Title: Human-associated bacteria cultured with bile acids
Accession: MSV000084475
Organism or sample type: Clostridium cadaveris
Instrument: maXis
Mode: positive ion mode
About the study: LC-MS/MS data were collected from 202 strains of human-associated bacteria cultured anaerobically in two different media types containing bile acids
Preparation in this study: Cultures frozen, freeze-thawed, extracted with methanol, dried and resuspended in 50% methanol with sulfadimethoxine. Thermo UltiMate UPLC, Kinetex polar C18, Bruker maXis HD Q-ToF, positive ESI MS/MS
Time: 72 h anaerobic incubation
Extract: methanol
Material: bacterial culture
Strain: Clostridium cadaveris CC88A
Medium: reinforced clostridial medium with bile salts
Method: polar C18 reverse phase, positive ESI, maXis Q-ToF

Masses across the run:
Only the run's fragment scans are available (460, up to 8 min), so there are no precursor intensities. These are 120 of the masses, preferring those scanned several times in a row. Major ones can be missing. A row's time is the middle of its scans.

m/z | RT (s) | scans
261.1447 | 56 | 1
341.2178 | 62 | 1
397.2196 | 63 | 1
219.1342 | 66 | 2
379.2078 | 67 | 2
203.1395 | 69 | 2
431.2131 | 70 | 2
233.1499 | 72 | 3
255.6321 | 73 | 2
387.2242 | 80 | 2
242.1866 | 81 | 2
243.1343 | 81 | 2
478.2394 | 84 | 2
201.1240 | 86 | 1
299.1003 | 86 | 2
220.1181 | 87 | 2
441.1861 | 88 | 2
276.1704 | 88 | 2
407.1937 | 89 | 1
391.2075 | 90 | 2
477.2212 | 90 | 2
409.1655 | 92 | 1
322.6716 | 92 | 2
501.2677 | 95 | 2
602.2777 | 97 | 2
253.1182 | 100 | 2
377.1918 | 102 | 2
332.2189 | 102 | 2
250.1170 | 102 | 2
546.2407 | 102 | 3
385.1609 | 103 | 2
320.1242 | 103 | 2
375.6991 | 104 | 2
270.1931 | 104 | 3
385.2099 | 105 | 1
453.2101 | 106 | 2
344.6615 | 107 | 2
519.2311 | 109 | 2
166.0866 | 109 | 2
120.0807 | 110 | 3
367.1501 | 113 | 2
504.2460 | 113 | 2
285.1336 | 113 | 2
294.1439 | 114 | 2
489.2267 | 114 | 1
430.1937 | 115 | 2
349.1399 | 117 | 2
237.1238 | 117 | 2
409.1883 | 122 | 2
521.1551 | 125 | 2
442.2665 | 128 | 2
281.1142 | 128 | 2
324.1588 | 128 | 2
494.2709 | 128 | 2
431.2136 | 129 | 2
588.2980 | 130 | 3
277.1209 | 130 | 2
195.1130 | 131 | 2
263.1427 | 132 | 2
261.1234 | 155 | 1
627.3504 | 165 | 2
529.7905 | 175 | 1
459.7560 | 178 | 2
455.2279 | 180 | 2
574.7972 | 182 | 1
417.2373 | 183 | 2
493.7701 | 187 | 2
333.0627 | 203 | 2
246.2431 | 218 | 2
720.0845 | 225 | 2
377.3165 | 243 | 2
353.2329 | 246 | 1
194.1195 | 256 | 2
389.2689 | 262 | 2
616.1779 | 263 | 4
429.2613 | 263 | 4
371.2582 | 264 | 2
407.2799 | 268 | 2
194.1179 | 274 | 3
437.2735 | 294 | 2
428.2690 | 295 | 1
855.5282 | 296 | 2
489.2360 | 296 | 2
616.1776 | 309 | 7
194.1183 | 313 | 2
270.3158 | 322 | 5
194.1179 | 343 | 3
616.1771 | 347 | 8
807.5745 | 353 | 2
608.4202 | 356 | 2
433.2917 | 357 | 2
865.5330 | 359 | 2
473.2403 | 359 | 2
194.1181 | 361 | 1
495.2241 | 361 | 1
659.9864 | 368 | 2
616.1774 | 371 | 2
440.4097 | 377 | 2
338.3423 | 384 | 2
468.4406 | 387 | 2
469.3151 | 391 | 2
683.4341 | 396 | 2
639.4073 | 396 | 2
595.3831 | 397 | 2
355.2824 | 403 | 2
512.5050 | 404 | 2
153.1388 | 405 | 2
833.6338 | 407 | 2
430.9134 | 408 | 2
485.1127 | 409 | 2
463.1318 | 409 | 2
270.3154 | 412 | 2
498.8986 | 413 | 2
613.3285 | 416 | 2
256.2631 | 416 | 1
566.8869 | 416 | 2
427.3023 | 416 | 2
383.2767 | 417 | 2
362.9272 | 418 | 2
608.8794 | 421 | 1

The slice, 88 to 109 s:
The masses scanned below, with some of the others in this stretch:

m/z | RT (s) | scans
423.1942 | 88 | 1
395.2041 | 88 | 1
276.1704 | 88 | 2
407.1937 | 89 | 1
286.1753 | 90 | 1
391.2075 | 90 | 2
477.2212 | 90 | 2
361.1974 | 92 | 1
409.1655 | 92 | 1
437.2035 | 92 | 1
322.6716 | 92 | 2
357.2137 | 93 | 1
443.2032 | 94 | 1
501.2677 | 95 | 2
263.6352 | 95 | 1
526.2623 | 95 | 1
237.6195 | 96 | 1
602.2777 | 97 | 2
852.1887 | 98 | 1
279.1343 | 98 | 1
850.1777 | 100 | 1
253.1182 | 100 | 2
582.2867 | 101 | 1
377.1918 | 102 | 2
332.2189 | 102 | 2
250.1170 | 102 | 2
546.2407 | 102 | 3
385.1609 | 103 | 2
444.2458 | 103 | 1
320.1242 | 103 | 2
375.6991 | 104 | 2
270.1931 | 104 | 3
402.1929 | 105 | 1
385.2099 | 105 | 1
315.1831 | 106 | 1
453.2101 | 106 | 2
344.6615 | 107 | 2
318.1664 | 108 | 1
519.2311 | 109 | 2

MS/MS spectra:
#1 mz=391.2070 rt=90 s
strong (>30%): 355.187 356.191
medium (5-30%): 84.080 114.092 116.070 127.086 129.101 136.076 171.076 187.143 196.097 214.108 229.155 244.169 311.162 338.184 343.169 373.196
Losses from the precursor: H2O to 373.196, C6H10O5 to 229.155. Ion formula probably C17H31N2O8+. This scan alone may not settle the call.

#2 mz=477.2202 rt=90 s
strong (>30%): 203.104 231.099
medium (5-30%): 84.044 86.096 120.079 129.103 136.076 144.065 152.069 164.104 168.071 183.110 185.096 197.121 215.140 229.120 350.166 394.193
C19H33N4O10+; most likely C19H32N4O10 as [M+H]+. No structure assigned. This scan alone may not settle the call.

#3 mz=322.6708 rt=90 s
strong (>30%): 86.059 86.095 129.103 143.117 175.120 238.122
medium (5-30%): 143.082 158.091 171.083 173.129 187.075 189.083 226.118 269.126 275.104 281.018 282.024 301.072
Not annotated.

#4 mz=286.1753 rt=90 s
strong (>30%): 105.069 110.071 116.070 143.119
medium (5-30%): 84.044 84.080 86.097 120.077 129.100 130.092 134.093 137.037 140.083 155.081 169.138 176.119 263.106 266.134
C13H24N3O4+; most likely C13H23N3O4 as [M+H]+. No structure assigned. This scan alone may not settle the call.
Possible structures for C13H23N3O4 [M+H]+ (probability): CC(C)CC(N)C(=O)NCC(=O)N1CCCC1C(=O)O: 0.12 | Ile-Gly-Pro, CCC(C)C(N)C(=O)NCC(=O)N1CCCC1C(=O)O: 0.09 | Gly-Ile-Pro, CCC(C)C(NC(=O)CN)C(=O)N1CCCC1C(=O)O: 0.09 | Gly-Leu-Pro, CC(C)CC(NC(=O)CN)C(=O)N1CCCC1C(=O)O: 0.08 | Ala-Val-Pro, CC(N)C(=O)NC(C(=O)N1CCCC1C(=O)O)C(C)C: 0.05 | something else: 0.57

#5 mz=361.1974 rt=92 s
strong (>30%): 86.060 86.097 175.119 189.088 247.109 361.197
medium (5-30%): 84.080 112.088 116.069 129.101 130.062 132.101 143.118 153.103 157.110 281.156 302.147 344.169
By mass alone: 143.118 C7H15N2O+, 86.097 C5H12N+, 86.060 C4H8NO+, 84.080 C5H10N+.

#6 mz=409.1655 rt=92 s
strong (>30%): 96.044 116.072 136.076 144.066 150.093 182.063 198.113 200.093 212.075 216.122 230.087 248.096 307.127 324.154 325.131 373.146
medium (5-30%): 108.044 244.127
By mass alone: 144.066 C6H10NO3+, 136.076 C8H10NO+, 108.044 C6H6NO+.

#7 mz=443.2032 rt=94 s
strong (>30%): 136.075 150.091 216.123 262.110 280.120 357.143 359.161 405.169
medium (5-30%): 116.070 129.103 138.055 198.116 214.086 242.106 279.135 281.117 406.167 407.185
Ion formula probably C20H31N2O9+. This scan alone may not settle the call.

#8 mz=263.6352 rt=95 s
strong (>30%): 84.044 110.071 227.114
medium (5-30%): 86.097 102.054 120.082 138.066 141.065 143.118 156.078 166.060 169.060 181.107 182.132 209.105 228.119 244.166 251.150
Not annotated.

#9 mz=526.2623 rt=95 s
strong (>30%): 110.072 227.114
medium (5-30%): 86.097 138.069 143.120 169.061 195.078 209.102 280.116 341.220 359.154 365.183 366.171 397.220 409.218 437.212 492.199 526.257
Losses from the precursor: C5H7NO3 to 397.220. Assigned product ions: 397.220 C17H29N6O5+, 227.114 C9H15N4O3+, 209.102 C8H17O6+, 110.072 C5H8N3+. Ion formula probably C22H36N7O8+.
Possible structures for C22H35N7O8 [M+H]+ (probability): CC(C)CC(NC(=O)CNC(=O)C(N)CCC(=O)O)C(=O)NC(Cc1cnc[nH]1)C(=O)NC(C)C(=O)O: 0.06 | CC(=O)NCCCCC(NC(=O)CCC(N)C(=O)O)C(=O)NC(Cc1cnc[nH]1)C(=O)NC(C)C(=O)O (in silico): 0.06 | something else: 0.88

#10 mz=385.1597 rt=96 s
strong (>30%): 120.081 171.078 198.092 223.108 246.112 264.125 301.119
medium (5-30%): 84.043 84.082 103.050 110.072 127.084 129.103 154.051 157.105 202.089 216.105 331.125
Losses from the precursor: C6H10O5 to 223.108. Ion formula probably C17H25N2O8+. This scan alone may not settle the call.

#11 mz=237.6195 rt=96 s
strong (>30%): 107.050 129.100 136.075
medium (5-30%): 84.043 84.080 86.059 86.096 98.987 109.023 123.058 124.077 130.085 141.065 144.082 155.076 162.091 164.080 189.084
Unknown.

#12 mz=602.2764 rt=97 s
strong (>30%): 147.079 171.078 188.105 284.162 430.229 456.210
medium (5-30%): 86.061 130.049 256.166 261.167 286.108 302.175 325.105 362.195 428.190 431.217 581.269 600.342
C24H40N7O11+; most likely C24H39N7O11 as [M+H]+. No structure assigned. This scan alone may not settle the call.

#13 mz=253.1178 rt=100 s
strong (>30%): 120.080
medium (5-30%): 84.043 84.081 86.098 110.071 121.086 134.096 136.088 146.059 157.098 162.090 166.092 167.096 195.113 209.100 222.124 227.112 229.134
Peaks explained: 195.113 C10H15N2O2+, 157.098 C7H13N2O2+, 120.080 C8H10N+, 84.081 C5H10N+. Ion formula probably C12H17N2O4+.

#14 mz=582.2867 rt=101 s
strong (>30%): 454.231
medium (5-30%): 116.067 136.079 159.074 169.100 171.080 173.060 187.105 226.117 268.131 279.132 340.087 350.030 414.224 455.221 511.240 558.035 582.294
Not annotated.

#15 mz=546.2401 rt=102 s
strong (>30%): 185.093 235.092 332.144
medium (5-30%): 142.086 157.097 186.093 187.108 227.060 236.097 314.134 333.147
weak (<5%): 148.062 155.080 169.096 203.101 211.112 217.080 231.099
Assigned product ions: 235.092 C8H15N2O6+, 185.093 C8H13N2O3+. C22H36N5O11+; most likely C22H35N5O11 as [M+H]+. No structure assigned.
Possible structures for C22H35N5O11 [M+H]+ (probability): CC(C)C(NC(=O)C(N)CC(=O)O)C(=O)N1CCCC1C(=O)NC(CO)C(=O)NC(CCC(=O)O)C(=O)O (in silico): 0.22 | something else: 0.78

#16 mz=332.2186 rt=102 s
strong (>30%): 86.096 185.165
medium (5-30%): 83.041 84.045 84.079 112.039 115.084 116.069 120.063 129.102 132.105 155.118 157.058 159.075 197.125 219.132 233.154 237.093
Fragments: 185.165 C10H21N2O+, 129.102 C6H13N2O+, 86.096 C5H12N+. Ion formula probably C15H30N3O5+.
Possible structures for C15H29N3O5 [M+H]+ (probability): Marimastat, CNC(=O)C(NC(=O)C(CC(C)C)C(O)C(=O)NO)C(C)(C)C: 0.28 | Ile-Ser-Ile, CCC(C)C(N)C(=O)NC(CO)C(=O)NC(C(=O)O)C(C)CC: 0.11 | Leu-Ser-Leu, CC(C)CC(N)C(=O)NC(CO)C(=O)NC(CC(C)C)C(=O)O: 0.05 | Leu-Val-Thr, CC(C)CC(N)C(=O)NC(C(=O)NC(C(=O)O)C(C)O)C(C)C: 0.05 | Leu-Thr-Val, CC(C)CC(N)C(=O)NC(C(=O)NC(C(=O)O)C(C)C)C(C)O: 0.04 | something else: 0.47

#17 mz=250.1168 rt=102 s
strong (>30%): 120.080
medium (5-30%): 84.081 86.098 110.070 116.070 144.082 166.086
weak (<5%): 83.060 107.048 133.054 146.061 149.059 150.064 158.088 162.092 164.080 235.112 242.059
Ion formula probably C10H17N3NaO3+. This ion alone may not settle the call.

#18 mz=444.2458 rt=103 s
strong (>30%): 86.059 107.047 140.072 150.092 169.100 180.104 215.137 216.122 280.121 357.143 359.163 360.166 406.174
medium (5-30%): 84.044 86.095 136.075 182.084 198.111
C19H34N5O7+; most likely C19H33N5O7 as [M+H]+. No structure assigned. This scan alone may not settle the call.
Possible structures for C19H33N5O7 [M+H]+ (probability): CC(C)C(NC(=O)C1CCCN1C(=O)C(NC(=O)C(N)CCC(N)=O)C(C)O)C(=O)O (in silico): 0.12 | something else: 0.88

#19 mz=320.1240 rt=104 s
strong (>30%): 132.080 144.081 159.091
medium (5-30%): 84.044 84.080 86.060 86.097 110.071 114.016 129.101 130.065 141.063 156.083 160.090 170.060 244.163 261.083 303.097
Losses from the precursor: NH3 to 303.097. Assigned ions: 159.091 C10H11N2+, 144.081 C10H10N+, 130.065 C9H8N+. [M+H]+ of C15H17N3O5; probably Tryptophyl-Aspartate, NC(Cc1c[nH]c2ccccc12)C(=O)NC(CC(=O)O)C(=O)O or a near isomer.

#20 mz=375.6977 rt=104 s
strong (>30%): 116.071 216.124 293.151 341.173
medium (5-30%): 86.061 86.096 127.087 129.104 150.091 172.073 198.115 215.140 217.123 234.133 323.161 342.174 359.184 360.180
By mass alone: 150.091 C9H12NO+, 116.071 C5H10NO2+, 86.096 C5H12N+, 86.061 C4H8NO+.

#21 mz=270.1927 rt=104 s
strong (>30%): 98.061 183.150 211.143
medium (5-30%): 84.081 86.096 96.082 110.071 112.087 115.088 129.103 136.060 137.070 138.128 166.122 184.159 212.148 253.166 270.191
Peaks explained: 183.150 C10H19N2O+, 138.128 C9H16N+, 98.061 C5H8NO+, 84.081 C5H10N+. Tentatively cyclo(L-Leu-Arg), CC(C)CC1NC(=O)C(CCCNC(=N)N)NC1=O or a related isomer (C12H23N5O2, [M+H]+). Likely class: Carboxylic acids and derivatives.
Possible structures for C12H23N5O2 [M+H]+ (probability): cyclo(L-Leu-Arg), CC(C)CC1NC(=O)C(CCCNC(=N)N)NC1=O: 0.44 | CCC(C)C1NC(=O)C(CCCNC(=N)N)NC1=O (in silico): 0.07 | something else: 0.49

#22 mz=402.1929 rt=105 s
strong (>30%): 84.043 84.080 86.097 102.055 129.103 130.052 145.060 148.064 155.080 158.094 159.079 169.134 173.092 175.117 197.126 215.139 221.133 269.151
By mass alone: 173.092 C7H13N2O3+, 169.134 C9H17N2O+, 102.055 C4H8NO2+, 84.080 C5H10N+.

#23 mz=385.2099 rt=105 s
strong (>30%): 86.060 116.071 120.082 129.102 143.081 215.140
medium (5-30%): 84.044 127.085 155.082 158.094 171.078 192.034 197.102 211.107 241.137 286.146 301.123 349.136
Ion formula probably C20H30N2NaO4+.
Possible structures for C20H30N2O4 [M+Na]+ (probability): Holrhizin I, CCCCCC(=O)NC(C(=O)NC(Cc1ccccc1)C(=O)O)C(C)C: 0.15 | something else: 0.85

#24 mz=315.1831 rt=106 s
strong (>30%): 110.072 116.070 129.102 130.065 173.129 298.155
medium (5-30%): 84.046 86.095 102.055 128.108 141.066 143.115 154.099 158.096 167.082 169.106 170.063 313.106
Ion formula probably C17H23N4O2+. This scan alone may not settle the call.

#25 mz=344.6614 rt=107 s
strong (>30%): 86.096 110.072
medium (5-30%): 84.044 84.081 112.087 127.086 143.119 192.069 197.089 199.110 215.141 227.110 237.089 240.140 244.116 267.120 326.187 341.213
By mass alone: 112.087 C5H10N3+, 86.096 C5H12N+, 84.081 C5H10N+.

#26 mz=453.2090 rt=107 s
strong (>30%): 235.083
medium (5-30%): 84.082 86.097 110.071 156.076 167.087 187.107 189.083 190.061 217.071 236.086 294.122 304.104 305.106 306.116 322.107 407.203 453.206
Losses from the precursor: CH2O2 to 407.203. By mass alone: 156.076 C6H10N3O2+, 110.071 C5H8N3+.

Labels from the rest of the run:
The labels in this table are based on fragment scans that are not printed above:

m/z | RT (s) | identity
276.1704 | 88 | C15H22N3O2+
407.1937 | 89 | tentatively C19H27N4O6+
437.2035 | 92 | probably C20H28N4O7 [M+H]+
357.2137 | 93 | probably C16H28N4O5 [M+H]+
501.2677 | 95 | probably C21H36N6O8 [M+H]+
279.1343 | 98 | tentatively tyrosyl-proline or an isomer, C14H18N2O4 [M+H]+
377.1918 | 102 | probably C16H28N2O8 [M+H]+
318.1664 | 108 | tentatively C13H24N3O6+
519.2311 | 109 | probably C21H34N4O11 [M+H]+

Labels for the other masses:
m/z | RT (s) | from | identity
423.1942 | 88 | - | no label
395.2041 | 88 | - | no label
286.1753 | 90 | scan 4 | probably C13H23N3O4 [M+H]+
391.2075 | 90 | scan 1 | tentatively C17H31N2O8+
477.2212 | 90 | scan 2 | probably C19H32N4O10 [M+H]+
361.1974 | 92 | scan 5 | no label
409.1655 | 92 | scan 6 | no label
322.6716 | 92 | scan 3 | no label
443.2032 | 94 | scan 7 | tentatively C20H31N2O9+
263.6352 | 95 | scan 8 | no label
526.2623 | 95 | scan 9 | tentatively C22H36N7O8+
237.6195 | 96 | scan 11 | no label
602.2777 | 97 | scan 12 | probably C24H39N7O11 [M+H]+
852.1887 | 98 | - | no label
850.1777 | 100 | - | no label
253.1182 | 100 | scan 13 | tentatively C12H17N2O4+
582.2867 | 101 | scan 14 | no label
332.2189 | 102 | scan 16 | tentatively C15H30N3O5+
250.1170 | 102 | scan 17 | tentatively C10H17N3NaO3+
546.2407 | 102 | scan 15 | probably C22H35N5O11 [M+H]+
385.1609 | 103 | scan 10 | tentatively C17H25N2O8+
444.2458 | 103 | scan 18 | probably C19H33N5O7 [M+H]+
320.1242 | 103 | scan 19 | likely Tryptophyl-Aspartate or an isomer, C15H17N3O5 [M+H]+
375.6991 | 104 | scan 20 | no label
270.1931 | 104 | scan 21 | tentatively cyclo(L-Leu-Arg) or an isomer, C12H23N5O2 [M+H]+
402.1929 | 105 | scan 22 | no label
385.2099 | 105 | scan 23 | tentatively C20H30N2NaO4+
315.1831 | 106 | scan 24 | tentatively C17H23N4O2+
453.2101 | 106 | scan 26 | no label
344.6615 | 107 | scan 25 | no label